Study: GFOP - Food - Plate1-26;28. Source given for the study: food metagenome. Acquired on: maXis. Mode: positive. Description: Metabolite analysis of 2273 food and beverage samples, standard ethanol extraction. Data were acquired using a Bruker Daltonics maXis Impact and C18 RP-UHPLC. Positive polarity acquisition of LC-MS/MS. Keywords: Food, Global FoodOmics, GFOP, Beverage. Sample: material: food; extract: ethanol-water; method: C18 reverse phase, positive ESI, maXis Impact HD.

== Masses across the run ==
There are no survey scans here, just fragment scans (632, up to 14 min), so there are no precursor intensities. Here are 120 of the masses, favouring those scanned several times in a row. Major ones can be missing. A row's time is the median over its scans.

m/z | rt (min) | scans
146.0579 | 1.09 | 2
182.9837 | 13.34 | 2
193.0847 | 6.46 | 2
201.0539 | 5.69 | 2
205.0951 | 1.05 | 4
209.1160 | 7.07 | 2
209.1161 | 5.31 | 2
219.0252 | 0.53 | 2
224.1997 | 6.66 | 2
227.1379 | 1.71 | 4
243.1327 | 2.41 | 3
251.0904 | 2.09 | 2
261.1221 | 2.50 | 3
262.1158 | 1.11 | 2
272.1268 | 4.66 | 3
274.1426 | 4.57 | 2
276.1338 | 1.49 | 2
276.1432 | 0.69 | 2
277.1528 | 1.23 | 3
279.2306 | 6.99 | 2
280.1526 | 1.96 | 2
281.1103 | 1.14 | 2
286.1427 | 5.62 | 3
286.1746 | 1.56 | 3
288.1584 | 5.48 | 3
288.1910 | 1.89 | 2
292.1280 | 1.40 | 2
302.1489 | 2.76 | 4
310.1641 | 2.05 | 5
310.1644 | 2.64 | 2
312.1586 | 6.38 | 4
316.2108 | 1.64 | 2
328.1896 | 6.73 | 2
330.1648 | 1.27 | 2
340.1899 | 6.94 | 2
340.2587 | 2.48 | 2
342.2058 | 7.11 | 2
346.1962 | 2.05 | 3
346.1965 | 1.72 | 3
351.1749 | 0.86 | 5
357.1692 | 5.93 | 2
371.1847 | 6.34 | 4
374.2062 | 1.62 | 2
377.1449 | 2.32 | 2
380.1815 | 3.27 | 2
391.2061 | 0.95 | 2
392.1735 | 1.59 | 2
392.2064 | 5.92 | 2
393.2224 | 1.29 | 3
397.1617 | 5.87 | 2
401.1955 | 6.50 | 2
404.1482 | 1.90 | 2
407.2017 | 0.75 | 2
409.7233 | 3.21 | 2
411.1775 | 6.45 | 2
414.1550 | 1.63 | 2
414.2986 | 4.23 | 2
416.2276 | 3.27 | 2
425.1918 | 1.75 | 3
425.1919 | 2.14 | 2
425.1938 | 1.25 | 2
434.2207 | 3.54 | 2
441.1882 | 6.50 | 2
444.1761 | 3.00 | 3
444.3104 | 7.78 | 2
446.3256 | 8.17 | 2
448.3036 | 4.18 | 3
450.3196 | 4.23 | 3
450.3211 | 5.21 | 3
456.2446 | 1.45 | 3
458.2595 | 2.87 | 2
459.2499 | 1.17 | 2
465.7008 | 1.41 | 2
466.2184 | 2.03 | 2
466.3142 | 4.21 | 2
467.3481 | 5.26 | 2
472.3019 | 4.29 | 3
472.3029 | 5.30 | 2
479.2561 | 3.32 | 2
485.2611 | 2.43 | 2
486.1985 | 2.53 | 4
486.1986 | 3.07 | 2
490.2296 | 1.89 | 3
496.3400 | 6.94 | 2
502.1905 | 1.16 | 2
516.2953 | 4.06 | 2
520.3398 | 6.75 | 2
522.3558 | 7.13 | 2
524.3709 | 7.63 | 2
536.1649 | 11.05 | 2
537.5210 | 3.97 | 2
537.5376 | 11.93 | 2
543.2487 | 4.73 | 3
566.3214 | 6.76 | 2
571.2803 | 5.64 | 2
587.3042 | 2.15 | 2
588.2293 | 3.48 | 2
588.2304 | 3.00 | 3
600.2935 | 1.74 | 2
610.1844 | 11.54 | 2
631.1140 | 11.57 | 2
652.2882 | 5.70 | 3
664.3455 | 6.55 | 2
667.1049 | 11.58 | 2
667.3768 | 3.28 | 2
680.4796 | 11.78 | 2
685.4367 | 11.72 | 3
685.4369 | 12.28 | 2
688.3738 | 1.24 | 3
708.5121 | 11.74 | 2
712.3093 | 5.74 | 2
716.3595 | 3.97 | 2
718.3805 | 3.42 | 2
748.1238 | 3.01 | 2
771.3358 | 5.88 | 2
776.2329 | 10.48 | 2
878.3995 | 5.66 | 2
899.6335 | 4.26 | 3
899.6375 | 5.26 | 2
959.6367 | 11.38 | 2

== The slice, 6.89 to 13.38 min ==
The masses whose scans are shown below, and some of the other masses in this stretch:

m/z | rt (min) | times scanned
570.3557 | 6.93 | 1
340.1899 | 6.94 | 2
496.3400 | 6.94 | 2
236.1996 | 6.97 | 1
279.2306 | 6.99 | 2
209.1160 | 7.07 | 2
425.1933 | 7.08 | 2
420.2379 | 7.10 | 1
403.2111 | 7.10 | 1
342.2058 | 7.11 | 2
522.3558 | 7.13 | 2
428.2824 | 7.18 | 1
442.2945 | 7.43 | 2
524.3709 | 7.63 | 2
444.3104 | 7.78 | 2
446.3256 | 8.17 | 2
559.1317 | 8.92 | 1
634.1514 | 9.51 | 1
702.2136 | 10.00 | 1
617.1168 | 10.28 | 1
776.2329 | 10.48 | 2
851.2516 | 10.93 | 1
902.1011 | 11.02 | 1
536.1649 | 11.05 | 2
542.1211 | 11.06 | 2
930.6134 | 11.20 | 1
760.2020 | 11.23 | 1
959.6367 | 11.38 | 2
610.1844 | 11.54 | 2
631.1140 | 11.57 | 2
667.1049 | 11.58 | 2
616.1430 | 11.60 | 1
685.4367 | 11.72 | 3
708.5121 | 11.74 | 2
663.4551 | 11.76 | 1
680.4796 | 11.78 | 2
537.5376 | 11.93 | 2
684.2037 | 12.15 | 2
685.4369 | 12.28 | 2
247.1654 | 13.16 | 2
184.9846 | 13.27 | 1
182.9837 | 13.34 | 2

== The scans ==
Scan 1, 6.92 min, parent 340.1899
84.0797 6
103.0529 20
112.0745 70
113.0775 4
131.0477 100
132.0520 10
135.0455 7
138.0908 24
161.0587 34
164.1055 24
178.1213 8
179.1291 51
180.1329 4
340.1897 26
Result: The ion is C21H26NO3+. Confidence 0.99. Class: Benzodioxoles.
Assigned peaks: m/z 340.1897 precursor | m/z 178.1213 C11H16NO+ | m/z 164.1055 C10H14NO+ | m/z 161.0587 C10H9O2+ | m/z 138.0908 C8H12NO+ | m/z 131.0477 C9H7O+ | m/z 112.0745 C6H10NO+ | m/z 103.0529 C8H7+ | m/z 84.0797 C5H10N+

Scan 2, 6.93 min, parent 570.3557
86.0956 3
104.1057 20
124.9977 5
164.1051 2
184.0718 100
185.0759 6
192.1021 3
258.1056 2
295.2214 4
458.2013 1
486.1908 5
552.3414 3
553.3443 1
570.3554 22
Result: Lipid: LPC 22:5 (C30H52NO7P, [M+H]+).
Assigned peaks: m/z 570.3554 precursor | m/z 295.2214 C18H31O3+ | m/z 184.0718 C5H15NO4P+ | m/z 124.9977 C2H6O4P+ | m/z 104.1057 C5H14NO+

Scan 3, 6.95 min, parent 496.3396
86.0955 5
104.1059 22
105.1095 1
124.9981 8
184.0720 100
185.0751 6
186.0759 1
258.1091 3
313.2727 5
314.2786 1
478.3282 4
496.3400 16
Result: LPC 16:0, C24H50NO7P, [M+H]+; lysophosphatidylcholine by its class-specific fragments.
Assigned peaks: m/z 496.3400 precursor | m/z 313.2727 C19H37O3+ | m/z 184.0720 C5H15NO4P+ | m/z 124.9981 C2H6O4P+ | m/z 104.1059 C5H14NO+ | m/z 86.0955 C5H12N+

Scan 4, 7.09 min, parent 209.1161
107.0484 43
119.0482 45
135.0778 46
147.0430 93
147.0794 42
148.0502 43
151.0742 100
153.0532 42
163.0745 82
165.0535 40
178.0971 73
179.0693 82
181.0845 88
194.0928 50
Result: Likely formula C12H16O3 ([M+H]+, ion C12H17O3+). Confidence 0.73.
Chance of each structure for C12H16O3 [M+H]+: Isoelemicin, CC=Cc1cc(OC)c(OC)c(OC)c1 42% | alpha-Asarone, CC=Cc1cc(OC)c(OC)cc1OC 17% | none of these 41%
Assigned peaks: m/z 181.0845 C10H13O3+ (loss of C2H4) | m/z 179.0693 C10H11O3+ (loss of C2H6) | m/z 165.0535 C9H9O3+ (loss of C3H8) | m/z 163.0745 C10H11O2+ (loss of C2H6O) | m/z 153.0532 C8H9O3+ (loss of C4H8) | m/z 151.0742 C9H11O2+ (loss of C3H6O) | m/z 147.0794 C10H11O+ (loss of C2H6O2) | m/z 147.0430 C9H7O2+ | m/z 135.0778 C9H11O+ (loss of C3H6O2) | m/z 119.0482 C8H7O+ (loss of C4H10O2) | m/z 107.0484 C7H7O+

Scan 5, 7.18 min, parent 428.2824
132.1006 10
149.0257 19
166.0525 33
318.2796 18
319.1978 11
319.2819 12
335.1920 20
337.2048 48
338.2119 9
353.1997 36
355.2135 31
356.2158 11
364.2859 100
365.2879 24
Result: Likely formula C23H41NO4S ([M+H]+, ion C23H42NO4S+). This scan alone may not settle the call. Confidence 0.88.
Assigned peaks: m/z 338.2119 C19H32NO2S+ (loss of C4H10O2) | m/z 319.2819 C18H39O4+ | m/z 166.0525 C5H12NO3S+ | m/z 149.0257 C5H9O3S+ | m/z 132.1006 C6H14NO2+

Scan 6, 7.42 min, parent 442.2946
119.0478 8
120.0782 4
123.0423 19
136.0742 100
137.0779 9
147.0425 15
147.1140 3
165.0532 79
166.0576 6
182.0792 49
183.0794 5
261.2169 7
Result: Tentatively the lipid FA 18:3 amide of tyrosine (C27H39NO4, [M+H]+). Confidence 0.69.
Assigned peaks: m/z 261.2169 C18H29O+ | m/z 183.0794 C13H11O+ | m/z 182.0792 C9H12NO3+ | m/z 165.0532 C9H9O3+ | m/z 147.0425 C9H7O2+ | m/z 136.0742 C8H10NO+ | m/z 123.0423 C7H7O2+ | m/z 119.0478 C8H7O+

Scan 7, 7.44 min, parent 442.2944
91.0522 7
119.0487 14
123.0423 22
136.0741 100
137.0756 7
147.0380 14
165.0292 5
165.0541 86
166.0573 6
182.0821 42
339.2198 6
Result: Tentatively the lipid FA 18:3 amide of tyrosine (C27H39NO4, [M+H]+). Confidence 0.69.
Assigned peaks: m/z 165.0541 C9H9O3+ | m/z 136.0741 C8H10NO+ | m/z 123.0423 C7H7O2+ | m/z 119.0487 C8H7O+ | m/z 91.0522 C7H7+

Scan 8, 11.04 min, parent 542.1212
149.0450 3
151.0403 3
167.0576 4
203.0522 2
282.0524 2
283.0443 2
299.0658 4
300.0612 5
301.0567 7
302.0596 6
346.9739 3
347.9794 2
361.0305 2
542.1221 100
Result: Ranked ion formulas (unconfirmed): C21H24N3O14+, score 0.08.

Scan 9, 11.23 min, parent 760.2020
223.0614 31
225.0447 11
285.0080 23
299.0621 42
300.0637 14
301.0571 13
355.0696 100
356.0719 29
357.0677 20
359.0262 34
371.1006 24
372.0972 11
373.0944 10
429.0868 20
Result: Likely siloxane background ion. Confidence 0.95.

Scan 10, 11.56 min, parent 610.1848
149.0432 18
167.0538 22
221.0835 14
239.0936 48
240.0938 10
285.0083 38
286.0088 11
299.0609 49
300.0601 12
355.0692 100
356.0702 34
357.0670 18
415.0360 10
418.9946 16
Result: Likely siloxane background ion. Confidence 0.95.

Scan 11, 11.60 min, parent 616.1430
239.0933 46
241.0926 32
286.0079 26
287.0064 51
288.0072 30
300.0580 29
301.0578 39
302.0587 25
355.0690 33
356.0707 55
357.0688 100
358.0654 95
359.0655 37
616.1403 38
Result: Ranked ion formulas (unconfirmed): C32H26NO12+, score 0.16.

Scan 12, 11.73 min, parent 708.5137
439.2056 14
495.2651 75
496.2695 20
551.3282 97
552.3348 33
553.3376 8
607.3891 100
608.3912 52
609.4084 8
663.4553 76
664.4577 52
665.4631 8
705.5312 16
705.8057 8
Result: Mass differences fit C2H7N to 663.4553. Ranked ion formulas (unconfirmed): C37H75NO9P+, score 0.26.

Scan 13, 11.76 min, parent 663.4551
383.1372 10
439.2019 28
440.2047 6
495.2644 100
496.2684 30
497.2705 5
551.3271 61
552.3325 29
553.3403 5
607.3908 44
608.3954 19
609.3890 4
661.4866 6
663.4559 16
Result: [M+H]+ of Tris(2,4-di-tert-butylphenyl)phosphate (C42H63O4P); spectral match. CC(C)(C)c1ccc(OP(=O)(Oc2ccc(C(C)(C)C)cc2C(C)(C)C)Oc2ccc(C(C)(C)C)cc2C(C)(C)C)c(C(C)(C)C)c1.
Assigned peaks: m/z 607.3908 C38H56O4P+ (loss of C4H8) | m/z 553.3403 C34H50O4P+ | m/z 551.3271 C34H48O4P+ | m/z 495.2644 C30H40O4P+ | m/z 439.2019 C26H32O4P+ | m/z 383.1372 C22H24O4P+

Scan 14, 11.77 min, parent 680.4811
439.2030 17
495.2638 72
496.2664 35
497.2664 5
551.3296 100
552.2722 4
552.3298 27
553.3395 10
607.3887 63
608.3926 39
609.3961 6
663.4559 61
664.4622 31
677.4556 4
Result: Comes out with scan 13, and together they fit one molecule, C42H63O4P, as [M+H]+ there and [M+NH4]+ here. The ion is then C42H67NO4P+.
Assigned peaks: m/z 607.3887 C38H56O4P+ (loss of C4H11N) | m/z 553.3395 C34H50O4P+ | m/z 495.2638 C30H40O4P+ | m/z 439.2030 C26H32O4P+

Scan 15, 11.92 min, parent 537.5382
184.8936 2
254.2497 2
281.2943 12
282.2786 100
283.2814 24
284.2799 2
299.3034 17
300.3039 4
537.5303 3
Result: [M+H]+ of C34H68N2O2; a weak lead is N-[2-(hexadecanoylamino)ethyl]hexadecanamide, CCCCCCCCCCCCCCCC(=O)NCCNC(=O)CCCCCCCCCCCCCCC or something close to it. Confidence 0.68. Class: Fatty Acyls.
Assigned peaks: m/z 537.5303 precursor | m/z 299.3034 C18H39N2O+ | m/z 282.2786 C18H36NO+ | m/z 281.2943 C18H37N2+

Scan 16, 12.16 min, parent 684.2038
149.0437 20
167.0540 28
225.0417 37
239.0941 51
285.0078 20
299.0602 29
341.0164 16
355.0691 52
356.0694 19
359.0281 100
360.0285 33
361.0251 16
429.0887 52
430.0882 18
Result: Likely siloxane background ion. Confidence 0.95.

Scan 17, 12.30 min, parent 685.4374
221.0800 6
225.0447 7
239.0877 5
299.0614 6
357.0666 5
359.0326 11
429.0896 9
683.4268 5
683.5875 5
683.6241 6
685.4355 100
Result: Likely siloxane background ion. This scan alone may not settle the call. Confidence 0.93.

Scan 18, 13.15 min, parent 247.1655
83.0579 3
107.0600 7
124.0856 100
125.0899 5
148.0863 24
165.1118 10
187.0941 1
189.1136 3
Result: Best ion formula, uncertain: C12H19N6+. Confidence 0.74.
Assigned peaks: m/z 165.1118 C8H13N4+ (loss of C4H6N2) | m/z 148.0863 C8H10N3+ (loss of C4H9N3) | m/z 124.0856 C6H10N3+ | m/z 107.0600 C6H7N2+

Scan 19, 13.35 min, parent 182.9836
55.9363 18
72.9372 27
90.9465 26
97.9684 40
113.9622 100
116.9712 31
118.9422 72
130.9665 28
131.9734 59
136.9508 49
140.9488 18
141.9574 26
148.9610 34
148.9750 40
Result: Likely inorganic or metal-containing ion. Confidence 0.80.

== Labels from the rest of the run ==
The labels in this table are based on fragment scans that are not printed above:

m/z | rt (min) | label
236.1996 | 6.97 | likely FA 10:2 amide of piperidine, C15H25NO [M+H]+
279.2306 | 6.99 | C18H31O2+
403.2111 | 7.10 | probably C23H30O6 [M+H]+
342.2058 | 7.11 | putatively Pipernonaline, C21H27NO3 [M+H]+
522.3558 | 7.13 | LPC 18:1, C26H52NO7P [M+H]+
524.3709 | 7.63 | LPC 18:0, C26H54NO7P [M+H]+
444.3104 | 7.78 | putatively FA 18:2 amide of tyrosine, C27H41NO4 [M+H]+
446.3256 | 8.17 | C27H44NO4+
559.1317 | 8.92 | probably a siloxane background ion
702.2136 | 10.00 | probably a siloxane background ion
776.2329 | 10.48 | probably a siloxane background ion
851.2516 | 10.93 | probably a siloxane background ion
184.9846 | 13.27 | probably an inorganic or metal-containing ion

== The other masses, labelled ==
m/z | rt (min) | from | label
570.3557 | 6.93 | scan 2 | LPC 22:5, C30H52NO7P [M+H]+
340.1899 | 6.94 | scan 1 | C21H26NO3+
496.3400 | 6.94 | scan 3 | LPC 16:0, C24H50NO7P [M+H]+
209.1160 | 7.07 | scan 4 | probably C12H16O3 [M+H]+
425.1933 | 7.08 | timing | probably [M+Na]+ of the molecule that gives 403.2111 (C23H30O6)
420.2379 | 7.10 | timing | probably [M+NH4]+ of the molecule that gives 403.2111 (C23H30O6)
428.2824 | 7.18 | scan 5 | probably C23H41NO4S [M+H]+
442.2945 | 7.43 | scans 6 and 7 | tentatively FA 18:3 amide of tyrosine, C27H39NO4 [M+H]+
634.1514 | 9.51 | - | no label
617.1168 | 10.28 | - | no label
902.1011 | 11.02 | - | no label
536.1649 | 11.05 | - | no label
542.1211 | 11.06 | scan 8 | no label
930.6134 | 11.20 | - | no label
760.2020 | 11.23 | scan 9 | probably a siloxane background ion
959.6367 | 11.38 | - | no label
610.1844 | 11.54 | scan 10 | probably a siloxane background ion
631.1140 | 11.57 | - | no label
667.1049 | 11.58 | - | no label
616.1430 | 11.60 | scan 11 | no label
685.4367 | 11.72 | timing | probably [M+Na]+ of the molecule that gives 663.4551 (putatively Tris(2,4-di-tert-butylphenyl)phosphate), usually a lab contaminant
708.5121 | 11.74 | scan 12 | no label
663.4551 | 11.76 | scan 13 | putatively Tris(2,4-di-tert-butylphenyl)phosphate, C42H63O4P [M+H]+, usually a lab contaminant
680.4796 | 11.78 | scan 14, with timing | probably [M+NH4]+ of the molecule that gives 663.4551 (putatively Tris(2,4-di-tert-butylphenyl)phosphate), usually a lab contaminant
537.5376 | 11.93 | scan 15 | tentatively N-[2-(hexadecanoylamino)ethyl]hexadecanamide or an isomer, C34H68N2O2 [M+H]+, usually a lab contaminant
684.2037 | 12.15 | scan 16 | probably a siloxane background ion
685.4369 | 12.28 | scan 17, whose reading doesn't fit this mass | no label
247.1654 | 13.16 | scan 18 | tentatively C12H19N6+
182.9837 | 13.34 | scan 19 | probably an inorganic or metal-containing ion

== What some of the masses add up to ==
- At 7.10 min, 3 masses probably come from one molecule, C23H30O6: 403.2111 [M+H]+, 425.1933 [M+Na]+ and 420.2379 [M+NH4]+.
- At 11.76 min, 3 masses probably come from one molecule, putatively Tris(2,4-di-tert-butylphenyl)phosphate (C42H63O4P), usually a lab contaminant: 663.4551 [M+H]+, 685.4367 [M+Na]+ and 680.4796 [M+NH4]+.